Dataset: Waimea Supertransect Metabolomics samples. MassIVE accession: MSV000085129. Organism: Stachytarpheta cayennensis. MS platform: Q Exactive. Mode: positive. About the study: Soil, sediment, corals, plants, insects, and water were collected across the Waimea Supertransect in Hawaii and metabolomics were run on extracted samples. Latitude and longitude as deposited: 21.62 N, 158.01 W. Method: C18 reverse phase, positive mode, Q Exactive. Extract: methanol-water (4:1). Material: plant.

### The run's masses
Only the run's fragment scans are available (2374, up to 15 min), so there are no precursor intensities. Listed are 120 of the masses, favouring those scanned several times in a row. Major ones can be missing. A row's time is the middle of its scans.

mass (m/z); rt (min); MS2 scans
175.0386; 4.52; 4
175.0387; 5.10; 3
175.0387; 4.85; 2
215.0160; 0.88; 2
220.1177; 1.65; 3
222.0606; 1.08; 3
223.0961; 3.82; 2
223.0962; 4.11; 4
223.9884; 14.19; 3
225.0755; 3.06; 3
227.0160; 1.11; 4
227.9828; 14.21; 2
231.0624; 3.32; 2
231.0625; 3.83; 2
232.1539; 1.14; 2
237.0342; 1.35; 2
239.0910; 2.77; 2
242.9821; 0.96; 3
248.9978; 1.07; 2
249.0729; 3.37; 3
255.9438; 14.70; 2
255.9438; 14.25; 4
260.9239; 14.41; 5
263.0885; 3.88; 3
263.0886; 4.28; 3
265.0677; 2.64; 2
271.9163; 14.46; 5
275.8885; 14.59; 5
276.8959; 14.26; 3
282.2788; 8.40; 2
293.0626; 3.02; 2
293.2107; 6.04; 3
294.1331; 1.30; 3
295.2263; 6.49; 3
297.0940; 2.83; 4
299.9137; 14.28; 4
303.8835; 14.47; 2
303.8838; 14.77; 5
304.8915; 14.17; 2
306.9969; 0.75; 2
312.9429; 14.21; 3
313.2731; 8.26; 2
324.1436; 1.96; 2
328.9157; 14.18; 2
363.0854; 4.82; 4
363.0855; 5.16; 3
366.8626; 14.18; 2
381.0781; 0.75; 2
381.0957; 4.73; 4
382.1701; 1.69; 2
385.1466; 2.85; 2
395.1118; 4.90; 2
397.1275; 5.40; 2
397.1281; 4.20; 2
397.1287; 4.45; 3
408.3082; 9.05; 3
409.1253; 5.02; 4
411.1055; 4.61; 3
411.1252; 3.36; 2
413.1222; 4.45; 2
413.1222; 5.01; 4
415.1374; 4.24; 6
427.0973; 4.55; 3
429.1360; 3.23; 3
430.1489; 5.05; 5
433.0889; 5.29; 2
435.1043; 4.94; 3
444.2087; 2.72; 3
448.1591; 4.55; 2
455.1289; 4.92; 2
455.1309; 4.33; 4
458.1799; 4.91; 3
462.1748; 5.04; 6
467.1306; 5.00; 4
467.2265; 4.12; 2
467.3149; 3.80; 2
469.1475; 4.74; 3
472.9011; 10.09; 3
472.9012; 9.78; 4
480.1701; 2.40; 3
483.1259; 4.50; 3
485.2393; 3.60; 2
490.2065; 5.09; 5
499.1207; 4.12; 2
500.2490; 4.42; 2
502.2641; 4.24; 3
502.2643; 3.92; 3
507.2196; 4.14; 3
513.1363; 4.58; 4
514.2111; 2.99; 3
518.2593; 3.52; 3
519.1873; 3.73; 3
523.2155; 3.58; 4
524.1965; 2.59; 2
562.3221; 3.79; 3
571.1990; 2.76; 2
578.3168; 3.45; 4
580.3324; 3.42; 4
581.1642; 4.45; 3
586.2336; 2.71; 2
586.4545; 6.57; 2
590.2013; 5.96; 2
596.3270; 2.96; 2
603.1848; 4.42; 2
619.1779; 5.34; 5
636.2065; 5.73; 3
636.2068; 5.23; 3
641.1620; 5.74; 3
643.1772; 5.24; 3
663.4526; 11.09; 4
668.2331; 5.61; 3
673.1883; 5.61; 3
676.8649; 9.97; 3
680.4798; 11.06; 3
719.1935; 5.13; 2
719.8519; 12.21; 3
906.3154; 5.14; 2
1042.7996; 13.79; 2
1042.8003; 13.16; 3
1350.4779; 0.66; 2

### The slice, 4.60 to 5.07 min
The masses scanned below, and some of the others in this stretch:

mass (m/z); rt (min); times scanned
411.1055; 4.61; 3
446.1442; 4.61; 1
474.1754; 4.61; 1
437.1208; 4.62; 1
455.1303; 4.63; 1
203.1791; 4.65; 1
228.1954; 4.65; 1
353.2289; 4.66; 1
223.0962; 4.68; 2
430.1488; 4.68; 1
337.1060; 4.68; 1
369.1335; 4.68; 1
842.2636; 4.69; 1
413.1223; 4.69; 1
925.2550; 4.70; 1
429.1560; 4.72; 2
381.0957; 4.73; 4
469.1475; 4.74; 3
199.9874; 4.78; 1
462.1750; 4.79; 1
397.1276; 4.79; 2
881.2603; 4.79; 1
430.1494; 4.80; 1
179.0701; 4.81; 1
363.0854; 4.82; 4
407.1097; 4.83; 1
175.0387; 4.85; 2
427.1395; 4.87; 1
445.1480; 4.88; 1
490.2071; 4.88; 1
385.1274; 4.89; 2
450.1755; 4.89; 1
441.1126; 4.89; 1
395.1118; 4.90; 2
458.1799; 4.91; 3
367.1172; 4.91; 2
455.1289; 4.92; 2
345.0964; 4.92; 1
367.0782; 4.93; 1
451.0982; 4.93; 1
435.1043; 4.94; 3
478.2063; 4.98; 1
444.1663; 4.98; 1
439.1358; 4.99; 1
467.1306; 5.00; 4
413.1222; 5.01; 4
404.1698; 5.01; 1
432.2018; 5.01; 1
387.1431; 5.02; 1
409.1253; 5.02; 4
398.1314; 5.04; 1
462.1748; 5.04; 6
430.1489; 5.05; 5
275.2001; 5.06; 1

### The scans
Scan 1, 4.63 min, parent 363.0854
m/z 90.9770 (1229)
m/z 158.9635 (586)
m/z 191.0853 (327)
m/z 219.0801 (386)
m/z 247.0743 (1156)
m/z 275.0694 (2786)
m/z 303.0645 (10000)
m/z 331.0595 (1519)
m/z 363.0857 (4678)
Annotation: Ion formula probably C21H15O6+.

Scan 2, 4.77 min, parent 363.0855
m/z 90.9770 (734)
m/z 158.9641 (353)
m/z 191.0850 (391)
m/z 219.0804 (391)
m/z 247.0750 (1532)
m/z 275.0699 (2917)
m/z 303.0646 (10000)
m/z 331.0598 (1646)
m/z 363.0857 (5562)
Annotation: Ion formula probably C21H15O6+. (p = 0.81).
Peak formulas, by exact mass:
  363.0857 = C21H15O6+ precursor
  331.0598 = C20H11O5+ (loss of CH4O)
  303.0646 = C19H11O4+ (loss of C2H4O2)
  275.0699 = C18H11O3+ (loss of C3H4O3)
  247.0750 = C17H11O2+

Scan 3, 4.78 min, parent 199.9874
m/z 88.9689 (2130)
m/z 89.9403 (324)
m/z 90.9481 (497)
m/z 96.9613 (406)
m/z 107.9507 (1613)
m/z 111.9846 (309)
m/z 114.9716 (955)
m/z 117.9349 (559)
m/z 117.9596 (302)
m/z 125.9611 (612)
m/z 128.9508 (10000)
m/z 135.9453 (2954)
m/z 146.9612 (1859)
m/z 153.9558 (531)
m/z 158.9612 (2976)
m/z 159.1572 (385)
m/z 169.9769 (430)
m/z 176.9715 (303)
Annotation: Reads as inorganic or metal-containing ion. (p = 0.80)

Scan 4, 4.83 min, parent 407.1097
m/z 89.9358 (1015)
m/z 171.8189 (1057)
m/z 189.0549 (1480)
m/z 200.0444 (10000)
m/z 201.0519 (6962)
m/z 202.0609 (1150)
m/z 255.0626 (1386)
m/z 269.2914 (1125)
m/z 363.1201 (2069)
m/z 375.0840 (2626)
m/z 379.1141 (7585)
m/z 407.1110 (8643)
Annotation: Ion formula probably C21H20NaO7+. (p = 0.80).
Peak formulas, by exact mass:
  407.1110 = C21H20NaO7+ precursor
  375.0840 = C20H16NaO6+ (loss of CH4O)
  363.1201 = C20H20NaO5+ (loss of CO2)
  255.0626 = C13H12NaO4+
  202.0609 = C10H11NaO3+•
  201.0519 = C10H10NaO3+
  200.0444 = C10H9NaO3+•
  189.0549 = C11H9O3+

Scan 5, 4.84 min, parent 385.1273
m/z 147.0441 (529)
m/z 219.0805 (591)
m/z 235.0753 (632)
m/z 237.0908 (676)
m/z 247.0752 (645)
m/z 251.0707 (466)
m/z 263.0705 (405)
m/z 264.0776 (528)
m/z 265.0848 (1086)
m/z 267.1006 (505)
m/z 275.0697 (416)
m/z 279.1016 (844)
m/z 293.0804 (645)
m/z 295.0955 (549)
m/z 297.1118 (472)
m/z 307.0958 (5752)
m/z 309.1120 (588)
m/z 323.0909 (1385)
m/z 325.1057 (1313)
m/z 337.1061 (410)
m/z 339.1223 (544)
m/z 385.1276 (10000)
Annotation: The ion is C21H21O7+.

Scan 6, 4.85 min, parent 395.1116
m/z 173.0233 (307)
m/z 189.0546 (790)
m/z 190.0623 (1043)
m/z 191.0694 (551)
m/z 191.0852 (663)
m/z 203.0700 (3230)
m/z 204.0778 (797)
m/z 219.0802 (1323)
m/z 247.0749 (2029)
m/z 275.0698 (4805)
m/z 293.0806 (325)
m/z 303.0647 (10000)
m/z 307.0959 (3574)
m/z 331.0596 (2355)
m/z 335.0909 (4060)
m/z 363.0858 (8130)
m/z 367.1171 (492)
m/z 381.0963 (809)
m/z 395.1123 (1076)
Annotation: The ion is C22H19O7+. (p = 0.94).
Peak formulas, by exact mass:
  395.1123 = C22H19O7+ precursor
  381.0963 = C21H17O7+ (loss of CH2)
  367.1171 = C21H19O6+ (loss of CO)
  363.0858 = C21H15O6+ (loss of CH4O)
  335.0909 = C20H15O5+ (loss of C2H4O2)
  331.0596 = C20H11O5+
  307.0959 = C19H15O4+ (loss of C3H4O3)
  303.0647 = C19H11O4+ (loss of C3H8O3)
  275.0698 = C18H11O3+
  247.0749 = C17H11O2+
  219.0802 = C16H11O+
  203.0700 = C12H11O3+
  191.0852 = C15H11+
  190.0623 = C11H10O3+•
  189.0546 = C11H9O3+

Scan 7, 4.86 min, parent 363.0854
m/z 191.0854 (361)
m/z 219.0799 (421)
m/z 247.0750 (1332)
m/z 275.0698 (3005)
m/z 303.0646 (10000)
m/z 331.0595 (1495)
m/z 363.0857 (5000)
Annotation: Ion formula probably C21H15O6+. (p = 0.81).
Peak formulas, by exact mass:
  363.0857 = C21H15O6+ precursor
  331.0595 = C20H11O5+ (loss of CH4O)
  303.0646 = C19H11O4+ (loss of C2H4O2)
  275.0698 = C18H11O3+ (loss of C3H4O3)
  247.0750 = C17H11O2+
  219.0799 = C16H11O+

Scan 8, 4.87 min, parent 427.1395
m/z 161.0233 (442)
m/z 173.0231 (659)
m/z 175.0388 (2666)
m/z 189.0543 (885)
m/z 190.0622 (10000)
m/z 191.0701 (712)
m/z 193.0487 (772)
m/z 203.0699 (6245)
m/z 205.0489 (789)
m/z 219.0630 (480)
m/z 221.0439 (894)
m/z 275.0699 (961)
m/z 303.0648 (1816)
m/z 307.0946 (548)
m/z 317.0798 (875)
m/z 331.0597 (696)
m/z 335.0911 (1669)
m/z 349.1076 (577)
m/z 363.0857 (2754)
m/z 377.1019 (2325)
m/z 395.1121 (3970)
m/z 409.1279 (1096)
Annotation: Reads as metal adduct ion. (p = 0.53)

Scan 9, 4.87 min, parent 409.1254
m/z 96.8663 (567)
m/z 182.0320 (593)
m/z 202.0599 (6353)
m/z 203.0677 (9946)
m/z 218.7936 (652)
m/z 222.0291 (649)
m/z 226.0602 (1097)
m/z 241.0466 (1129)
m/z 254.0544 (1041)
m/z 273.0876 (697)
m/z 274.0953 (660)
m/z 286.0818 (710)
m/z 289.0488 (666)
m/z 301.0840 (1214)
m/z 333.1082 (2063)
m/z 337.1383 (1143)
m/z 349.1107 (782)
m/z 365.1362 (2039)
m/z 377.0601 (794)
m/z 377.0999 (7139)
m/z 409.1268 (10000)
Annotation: Ion formula probably C21H22NaO7+. May be an in-source fragment. (p = 0.74).
Peak formulas, by exact mass:
  409.1268 = C21H22NaO7+ precursor
  377.0999 = C20H18NaO6+ (loss of CH4O)
  365.1362 = C20H22NaO5+ (loss of CO2)
  301.0840 = C18H14NaO3+
  254.0544 = C13H11NaO4+•
  241.0466 = C12H10NaO4+
  226.0602 = C12H11NaO3+•
  203.0677 = C10H12NaO3+
  202.0599 = C10H11NaO3+•

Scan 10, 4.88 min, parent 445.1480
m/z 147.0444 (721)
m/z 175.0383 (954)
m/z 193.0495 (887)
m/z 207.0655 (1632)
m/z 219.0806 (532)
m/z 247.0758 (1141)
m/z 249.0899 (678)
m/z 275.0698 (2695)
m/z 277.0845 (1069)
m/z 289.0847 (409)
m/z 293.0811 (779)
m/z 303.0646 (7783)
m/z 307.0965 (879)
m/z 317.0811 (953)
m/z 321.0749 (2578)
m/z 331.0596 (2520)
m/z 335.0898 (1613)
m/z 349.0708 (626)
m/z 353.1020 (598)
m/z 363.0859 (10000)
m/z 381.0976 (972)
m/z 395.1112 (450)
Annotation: The ion is C23H25O9+. This ion alone may not settle the call.

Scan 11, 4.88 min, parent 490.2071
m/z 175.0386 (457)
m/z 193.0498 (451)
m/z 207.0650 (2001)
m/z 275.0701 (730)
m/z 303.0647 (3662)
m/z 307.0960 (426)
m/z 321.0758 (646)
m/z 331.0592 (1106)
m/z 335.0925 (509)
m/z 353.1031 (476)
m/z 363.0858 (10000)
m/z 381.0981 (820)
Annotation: Ion formula probably C25H32NO9+. Some main peaks are unassigned, so the spectrum may be mixed.

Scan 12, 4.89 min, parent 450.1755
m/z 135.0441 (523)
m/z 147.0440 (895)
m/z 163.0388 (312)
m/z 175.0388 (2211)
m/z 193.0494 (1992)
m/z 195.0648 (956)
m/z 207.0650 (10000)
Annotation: The ion is C22H28NO9+. (p = 0.94).
Peak formulas, by exact mass:
  207.0650 = C11H11O4+
  195.0648 = C10H11O4+
  193.0494 = C10H9O4+
  175.0388 = C10H7O3+
  147.0440 = C9H7O2+
  135.0441 = C8H7O2+

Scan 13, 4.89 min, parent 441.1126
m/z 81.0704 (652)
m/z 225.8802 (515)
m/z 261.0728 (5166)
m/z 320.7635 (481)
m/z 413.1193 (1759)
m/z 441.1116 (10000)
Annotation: Neutral losses: CO to 413.1193. Tentative formulas, best first: C20H26O7PS+, score 0.65; C25H22NaO4S+, score 0.10. Top candidate: [M+H]+ of C20H25O7PS. Assuming C20H26O7PS+: fragments: 413.1193 C19H26O6PS+, 261.0728 C18H13S+, 81.0704 C6H9+.

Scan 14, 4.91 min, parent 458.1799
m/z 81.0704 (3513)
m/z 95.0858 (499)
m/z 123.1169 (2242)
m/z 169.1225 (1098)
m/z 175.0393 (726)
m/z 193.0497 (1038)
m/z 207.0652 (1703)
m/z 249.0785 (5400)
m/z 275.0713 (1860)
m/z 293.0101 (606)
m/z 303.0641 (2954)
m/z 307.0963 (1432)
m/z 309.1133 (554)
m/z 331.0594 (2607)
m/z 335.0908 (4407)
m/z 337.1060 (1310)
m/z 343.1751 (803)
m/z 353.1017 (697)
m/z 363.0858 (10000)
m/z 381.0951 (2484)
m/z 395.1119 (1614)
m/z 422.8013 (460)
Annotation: Ion formula probably C24H28NO8+. A better scan would help confirm this. (p = 0.89).
Peak formulas, by exact mass:
  395.1119 = C22H19O7+
  363.0858 = C21H15O6+
  353.1017 = C20H17O6+
  309.1133 = C19H17O4+
  307.0963 = C19H15O4+
  249.0785 = C16H11NO2+•
  207.0652 = C11H11O4+
  193.0497 = C10H9O4+
  175.0393 = C10H7O3+
  169.1225 = C10H17O2+
  123.1169 = C9H15+
  95.0858 = C7H11+
  81.0704 = C6H9+

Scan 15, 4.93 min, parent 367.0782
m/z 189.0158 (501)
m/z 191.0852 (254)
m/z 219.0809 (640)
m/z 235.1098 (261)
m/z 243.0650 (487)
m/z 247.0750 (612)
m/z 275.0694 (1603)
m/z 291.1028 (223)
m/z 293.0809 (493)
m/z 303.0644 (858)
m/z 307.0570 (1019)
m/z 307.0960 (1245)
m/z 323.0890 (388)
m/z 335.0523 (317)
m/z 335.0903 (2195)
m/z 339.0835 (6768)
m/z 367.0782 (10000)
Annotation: Ion C18H16NaO7+, likely [M+Na]+ of C18H16O7; structure open. (p = 0.92).
Peak formulas, by exact mass:
  367.0782 = C18H16NaO7+ precursor
  339.0835 = C17H16NaO6+ (loss of CO)
  335.0523 = C17H12NaO6+ (loss of CH4O)
  323.0890 = C17H16NaO5+ (loss of CO2)
  307.0570 = C16H12NaO5+ (loss of C2H4O2)
  293.0809 = C18H13O4+
  247.0750 = C17H11O2+
  243.0650 = C14H11O4+
  219.0809 = C16H11O+
  189.0158 = C8H6NaO4+

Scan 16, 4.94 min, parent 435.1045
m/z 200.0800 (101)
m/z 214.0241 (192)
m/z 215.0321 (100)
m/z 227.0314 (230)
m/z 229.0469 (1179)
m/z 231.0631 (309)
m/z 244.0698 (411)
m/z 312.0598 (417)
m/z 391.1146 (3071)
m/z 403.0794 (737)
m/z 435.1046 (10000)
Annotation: Ion C22H20NaO8+, likely [M+Na]+ of C22H20O8; structure open. (p = 0.87).
Peak formulas, by exact mass:
  435.1046 = C22H20NaO8+ precursor
  403.0794 = C21H16NaO7+ (loss of CH4O)
  391.1146 = C21H20NaO6+ (loss of CO2)
  312.0598 = C15H13NaO6+•
  231.0631 = C11H12NaO4+
  229.0469 = C11H10NaO4+
  227.0314 = C11H8NaO4+

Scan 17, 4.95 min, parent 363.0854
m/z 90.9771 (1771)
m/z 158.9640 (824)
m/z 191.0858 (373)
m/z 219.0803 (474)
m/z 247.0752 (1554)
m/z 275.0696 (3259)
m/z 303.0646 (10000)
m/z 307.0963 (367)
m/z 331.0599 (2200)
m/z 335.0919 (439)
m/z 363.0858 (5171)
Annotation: Ion formula probably C21H15O6+. (p = 0.81).
Peak formulas, by exact mass:
  363.0858 = C21H15O6+ precursor
  335.0919 = C20H15O5+ (loss of CO)
  331.0599 = C20H11O5+ (loss of CH4O)
  303.0646 = C19H11O4+ (loss of C2H4O2)
  275.0696 = C18H11O3+ (loss of C3H4O3)
  247.0752 = C17H11O2+
  219.0803 = C16H11O+

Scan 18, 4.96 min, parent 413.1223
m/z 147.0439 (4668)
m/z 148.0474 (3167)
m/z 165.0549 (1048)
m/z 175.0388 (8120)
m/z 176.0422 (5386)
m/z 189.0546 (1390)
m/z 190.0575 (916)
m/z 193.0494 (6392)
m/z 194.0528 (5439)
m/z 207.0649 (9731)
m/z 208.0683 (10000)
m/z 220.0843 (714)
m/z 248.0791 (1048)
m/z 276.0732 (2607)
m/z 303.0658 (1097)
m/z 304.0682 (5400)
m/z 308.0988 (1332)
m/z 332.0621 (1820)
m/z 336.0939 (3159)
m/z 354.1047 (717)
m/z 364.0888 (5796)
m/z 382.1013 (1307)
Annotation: Appears at about the same time as scan 16, and together they fit one molecule, C22H20O8, as [M+Na]+ there and [M+H]+ here. So this ion is probably C22H21O8+.

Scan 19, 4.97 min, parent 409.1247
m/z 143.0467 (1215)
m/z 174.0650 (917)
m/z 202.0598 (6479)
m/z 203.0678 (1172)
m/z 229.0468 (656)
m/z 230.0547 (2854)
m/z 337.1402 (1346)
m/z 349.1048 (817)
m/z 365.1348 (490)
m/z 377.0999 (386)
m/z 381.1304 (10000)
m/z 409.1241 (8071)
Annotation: Ion C21H22NaO7+, likely [M+Na]+ of C21H22O7; structure open. (p = 0.86).
Peak formulas, by exact mass:
  409.1241 = C21H22NaO7+ precursor
  381.1304 = C20H22NaO6+ (loss of CO)
  349.1048 = C19H18NaO5+ (loss of C2H4O2)
  230.0547 = C11H11NaO4+•
  229.0468 = C11H10NaO4+
  203.0678 = C10H12NaO3+
  202.0598 = C10H11NaO3+•
  143.0467 = C8H8NaO+

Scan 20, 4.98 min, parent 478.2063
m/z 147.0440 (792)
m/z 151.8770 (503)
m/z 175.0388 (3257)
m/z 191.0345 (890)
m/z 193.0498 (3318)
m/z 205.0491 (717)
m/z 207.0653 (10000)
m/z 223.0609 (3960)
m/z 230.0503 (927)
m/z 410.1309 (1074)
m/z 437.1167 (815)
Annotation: Ion formula probably C24H32NO9+. (p = 0.51).
Peak formulas, by exact mass:
  230.0503 = C5H12NO9+
  223.0609 = C11H11O5+
  207.0653 = C11H11O4+
  205.0491 = C11H9O4+
  193.0498 = C10H9O4+
  191.0345 = C10H7O4+
  175.0388 = C10H7O3+
  147.0440 = C9H7O2+

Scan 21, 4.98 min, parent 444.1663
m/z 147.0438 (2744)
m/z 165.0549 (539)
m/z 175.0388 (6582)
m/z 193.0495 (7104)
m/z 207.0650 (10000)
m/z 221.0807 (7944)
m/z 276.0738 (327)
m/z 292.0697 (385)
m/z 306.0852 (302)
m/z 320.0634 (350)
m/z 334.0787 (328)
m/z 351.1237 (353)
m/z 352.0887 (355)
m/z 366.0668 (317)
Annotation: No annotation.

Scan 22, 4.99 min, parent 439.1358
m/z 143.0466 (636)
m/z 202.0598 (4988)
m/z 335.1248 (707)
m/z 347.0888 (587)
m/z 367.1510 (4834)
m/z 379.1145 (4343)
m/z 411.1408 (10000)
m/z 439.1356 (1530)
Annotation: Ion C22H24NaO8+, likely [M+Na]+ of C22H24O8; structure open. (p = 0.81).
Peak formulas, by exact mass:
  439.1356 = C22H24NaO8+ precursor
  411.1408 = C21H24NaO7+ (loss of CO)
  379.1145 = C20H20NaO6+ (loss of C2H4O2)
  367.1510 = C20H24NaO5+ (loss of C2O3)
  347.0888 = C19H16NaO5+ (loss of C3H8O3)
  335.1248 = C19H20NaO4+
  202.0598 = C10H11NaO3+•
  143.0466 = C8H8NaO+

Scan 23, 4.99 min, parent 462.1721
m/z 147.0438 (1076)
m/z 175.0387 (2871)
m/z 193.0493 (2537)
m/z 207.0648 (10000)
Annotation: Tentative formulas, best first: C27H28NO4S+, score 0.59; C21H29NNaO9+, score 0.09; C19H32N3O6S2+, score 0.09. Top candidate: [M+H]+ of C27H27NO4S. Assuming C27H28NO4S+: peaks explained: 207.0648 C11H11O4+, 193.0493 C10H9O4+, 175.0387 C10H7O3+, 147.0438 C9H7O2+.

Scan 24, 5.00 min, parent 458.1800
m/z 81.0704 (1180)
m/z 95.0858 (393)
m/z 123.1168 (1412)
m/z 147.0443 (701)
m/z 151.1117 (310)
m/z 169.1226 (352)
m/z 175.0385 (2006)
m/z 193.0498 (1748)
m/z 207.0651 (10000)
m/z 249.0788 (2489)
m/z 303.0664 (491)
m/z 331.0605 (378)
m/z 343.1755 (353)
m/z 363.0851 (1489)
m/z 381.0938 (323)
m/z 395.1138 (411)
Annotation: Ion formula probably C24H28NO8+. A better scan would help confirm this. (p = 0.88).
Peak formulas, by exact mass:
  395.1138 = C22H19O7+
  249.0788 = C16H11NO2+•
  207.0651 = C11H11O4+
  193.0498 = C10H9O4+
  175.0385 = C10H7O3+
  147.0443 = C9H7O2+
  123.1168 = C9H15+
  81.0704 = C6H9+

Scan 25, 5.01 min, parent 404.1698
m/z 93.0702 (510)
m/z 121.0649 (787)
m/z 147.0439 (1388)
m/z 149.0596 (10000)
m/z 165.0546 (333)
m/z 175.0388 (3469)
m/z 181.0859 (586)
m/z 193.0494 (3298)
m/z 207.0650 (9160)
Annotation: Comes out with scan 19, and the two masses fit one molecule, C21H22O7, as [M+Na]+ there and [M+NH4]+ here. That would make the ion C21H26NO7+.
Peak formulas, by exact mass:
  207.0650 = C11H11O4+
  193.0494 = C10H9O4+
  181.0859 = C10H13O3+
  175.0388 = C10H7O3+
  149.0596 = C9H9O2+
  147.0439 = C9H7O2+
  121.0649 = C8H9O+
  93.0702 = C7H9+

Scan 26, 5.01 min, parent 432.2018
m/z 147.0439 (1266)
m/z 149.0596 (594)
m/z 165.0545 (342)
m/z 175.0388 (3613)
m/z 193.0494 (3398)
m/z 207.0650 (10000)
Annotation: Ion C23H30NO7+, likely [M+NH4]+ of C23H26O7; structure open. (p = 0.87).
Peak formulas, by exact mass:
  207.0650 = C11H11O4+
  193.0494 = C10H9O4+
  175.0388 = C10H7O3+
  149.0596 = C9H9O2+
  147.0439 = C9H7O2+

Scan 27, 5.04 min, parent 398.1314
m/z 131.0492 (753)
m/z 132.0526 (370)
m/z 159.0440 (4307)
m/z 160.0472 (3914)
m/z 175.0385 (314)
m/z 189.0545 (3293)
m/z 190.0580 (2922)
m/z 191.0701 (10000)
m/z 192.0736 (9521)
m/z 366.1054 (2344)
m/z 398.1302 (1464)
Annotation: The ion is C22H21O7+. The selected precursor is its M+1 isotope peak.

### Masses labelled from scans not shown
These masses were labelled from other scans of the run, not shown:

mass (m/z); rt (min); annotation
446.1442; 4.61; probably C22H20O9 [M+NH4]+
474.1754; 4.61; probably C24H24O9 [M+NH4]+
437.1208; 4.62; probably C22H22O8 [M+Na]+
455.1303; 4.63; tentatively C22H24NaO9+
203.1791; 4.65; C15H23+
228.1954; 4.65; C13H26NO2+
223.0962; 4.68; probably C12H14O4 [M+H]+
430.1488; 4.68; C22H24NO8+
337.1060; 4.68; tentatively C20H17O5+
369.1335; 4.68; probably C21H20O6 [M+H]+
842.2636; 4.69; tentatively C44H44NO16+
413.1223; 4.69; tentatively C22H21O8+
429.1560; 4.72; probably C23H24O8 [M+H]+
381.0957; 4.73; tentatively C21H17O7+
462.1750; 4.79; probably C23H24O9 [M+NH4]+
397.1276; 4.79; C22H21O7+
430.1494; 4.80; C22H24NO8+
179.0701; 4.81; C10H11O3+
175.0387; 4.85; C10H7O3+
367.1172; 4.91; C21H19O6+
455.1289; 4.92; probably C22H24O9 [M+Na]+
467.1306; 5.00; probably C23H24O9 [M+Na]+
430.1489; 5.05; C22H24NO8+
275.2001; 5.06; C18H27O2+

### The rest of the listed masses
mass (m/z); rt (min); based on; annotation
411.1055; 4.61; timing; probably [M+H-H2O]+ of the molecule that gives 446.1442 (C22H20O9)
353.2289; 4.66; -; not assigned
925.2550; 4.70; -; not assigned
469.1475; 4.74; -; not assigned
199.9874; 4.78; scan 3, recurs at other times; probably an inorganic or metal-containing ion (perhaps background, or a peak's tail)
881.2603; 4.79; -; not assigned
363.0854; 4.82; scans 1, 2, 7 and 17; tentatively C21H15O6+
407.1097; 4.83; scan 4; tentatively C21H20NaO7+
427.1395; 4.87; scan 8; probably a metal adduct ion
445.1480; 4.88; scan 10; probably C23H25O9+
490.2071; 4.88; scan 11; tentatively C25H32NO9+ (the spectrum may be mixed)
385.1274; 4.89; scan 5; probably C21H21O7+
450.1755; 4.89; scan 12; C22H28NO9+
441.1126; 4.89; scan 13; not assigned
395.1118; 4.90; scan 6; C22H19O7+
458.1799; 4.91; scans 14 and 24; tentatively C24H28NO8+
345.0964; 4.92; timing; probably [M+H]+ of the molecule that gives 367.0782 (C18H16O7)
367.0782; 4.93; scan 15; probably C18H16O7 [M+Na]+
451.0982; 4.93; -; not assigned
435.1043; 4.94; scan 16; probably C22H20O8 [M+Na]+
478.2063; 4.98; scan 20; tentatively C24H32NO9+
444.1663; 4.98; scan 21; not assigned
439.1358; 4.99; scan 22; probably C22H24O8 [M+Na]+
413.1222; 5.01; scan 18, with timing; probably [M+H]+ of the molecule that gives 435.1043 (C22H20O8)
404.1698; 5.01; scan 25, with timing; probably [M+NH4]+ of the molecule that gives 409.1253 (C21H22O7)
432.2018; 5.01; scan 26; probably C23H26O7 [M+NH4]+
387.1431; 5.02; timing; probably [M+H]+ of the molecule that gives 409.1253 (C21H22O7)
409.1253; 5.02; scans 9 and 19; probably C21H22O7 [M+Na]+
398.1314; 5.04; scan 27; perhaps an isotope peak of C22H21O7+
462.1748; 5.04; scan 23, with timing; probably [M+NH4]+ of the molecule that gives 467.1306 (C23H24O9)

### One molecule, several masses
- At 4.61 min, 2 masses probably come from one molecule, C22H20O9: 446.1442 [M+NH4]+ and 411.1055 [M+H-H2O]+.
- At 4.93 min, 2 masses probably come from one molecule, C18H16O7: 367.0782 [M+Na]+ and 345.0964 [M+H]+.
- At 4.94 min, 2 masses probably come from one molecule, C22H20O8: 435.1043 [M+Na]+ and 413.1222 [M+H]+.
- At 5.00 min, 2 masses probably come from one molecule, C23H24O9: 467.1306 [M+Na]+ and 462.1748 [M+NH4]+.
- At 5.02 min, 3 masses probably come from one molecule, C21H22O7: 409.1253 [M+Na]+, 387.1431 [M+H]+ and 404.1698 [M+NH4]+.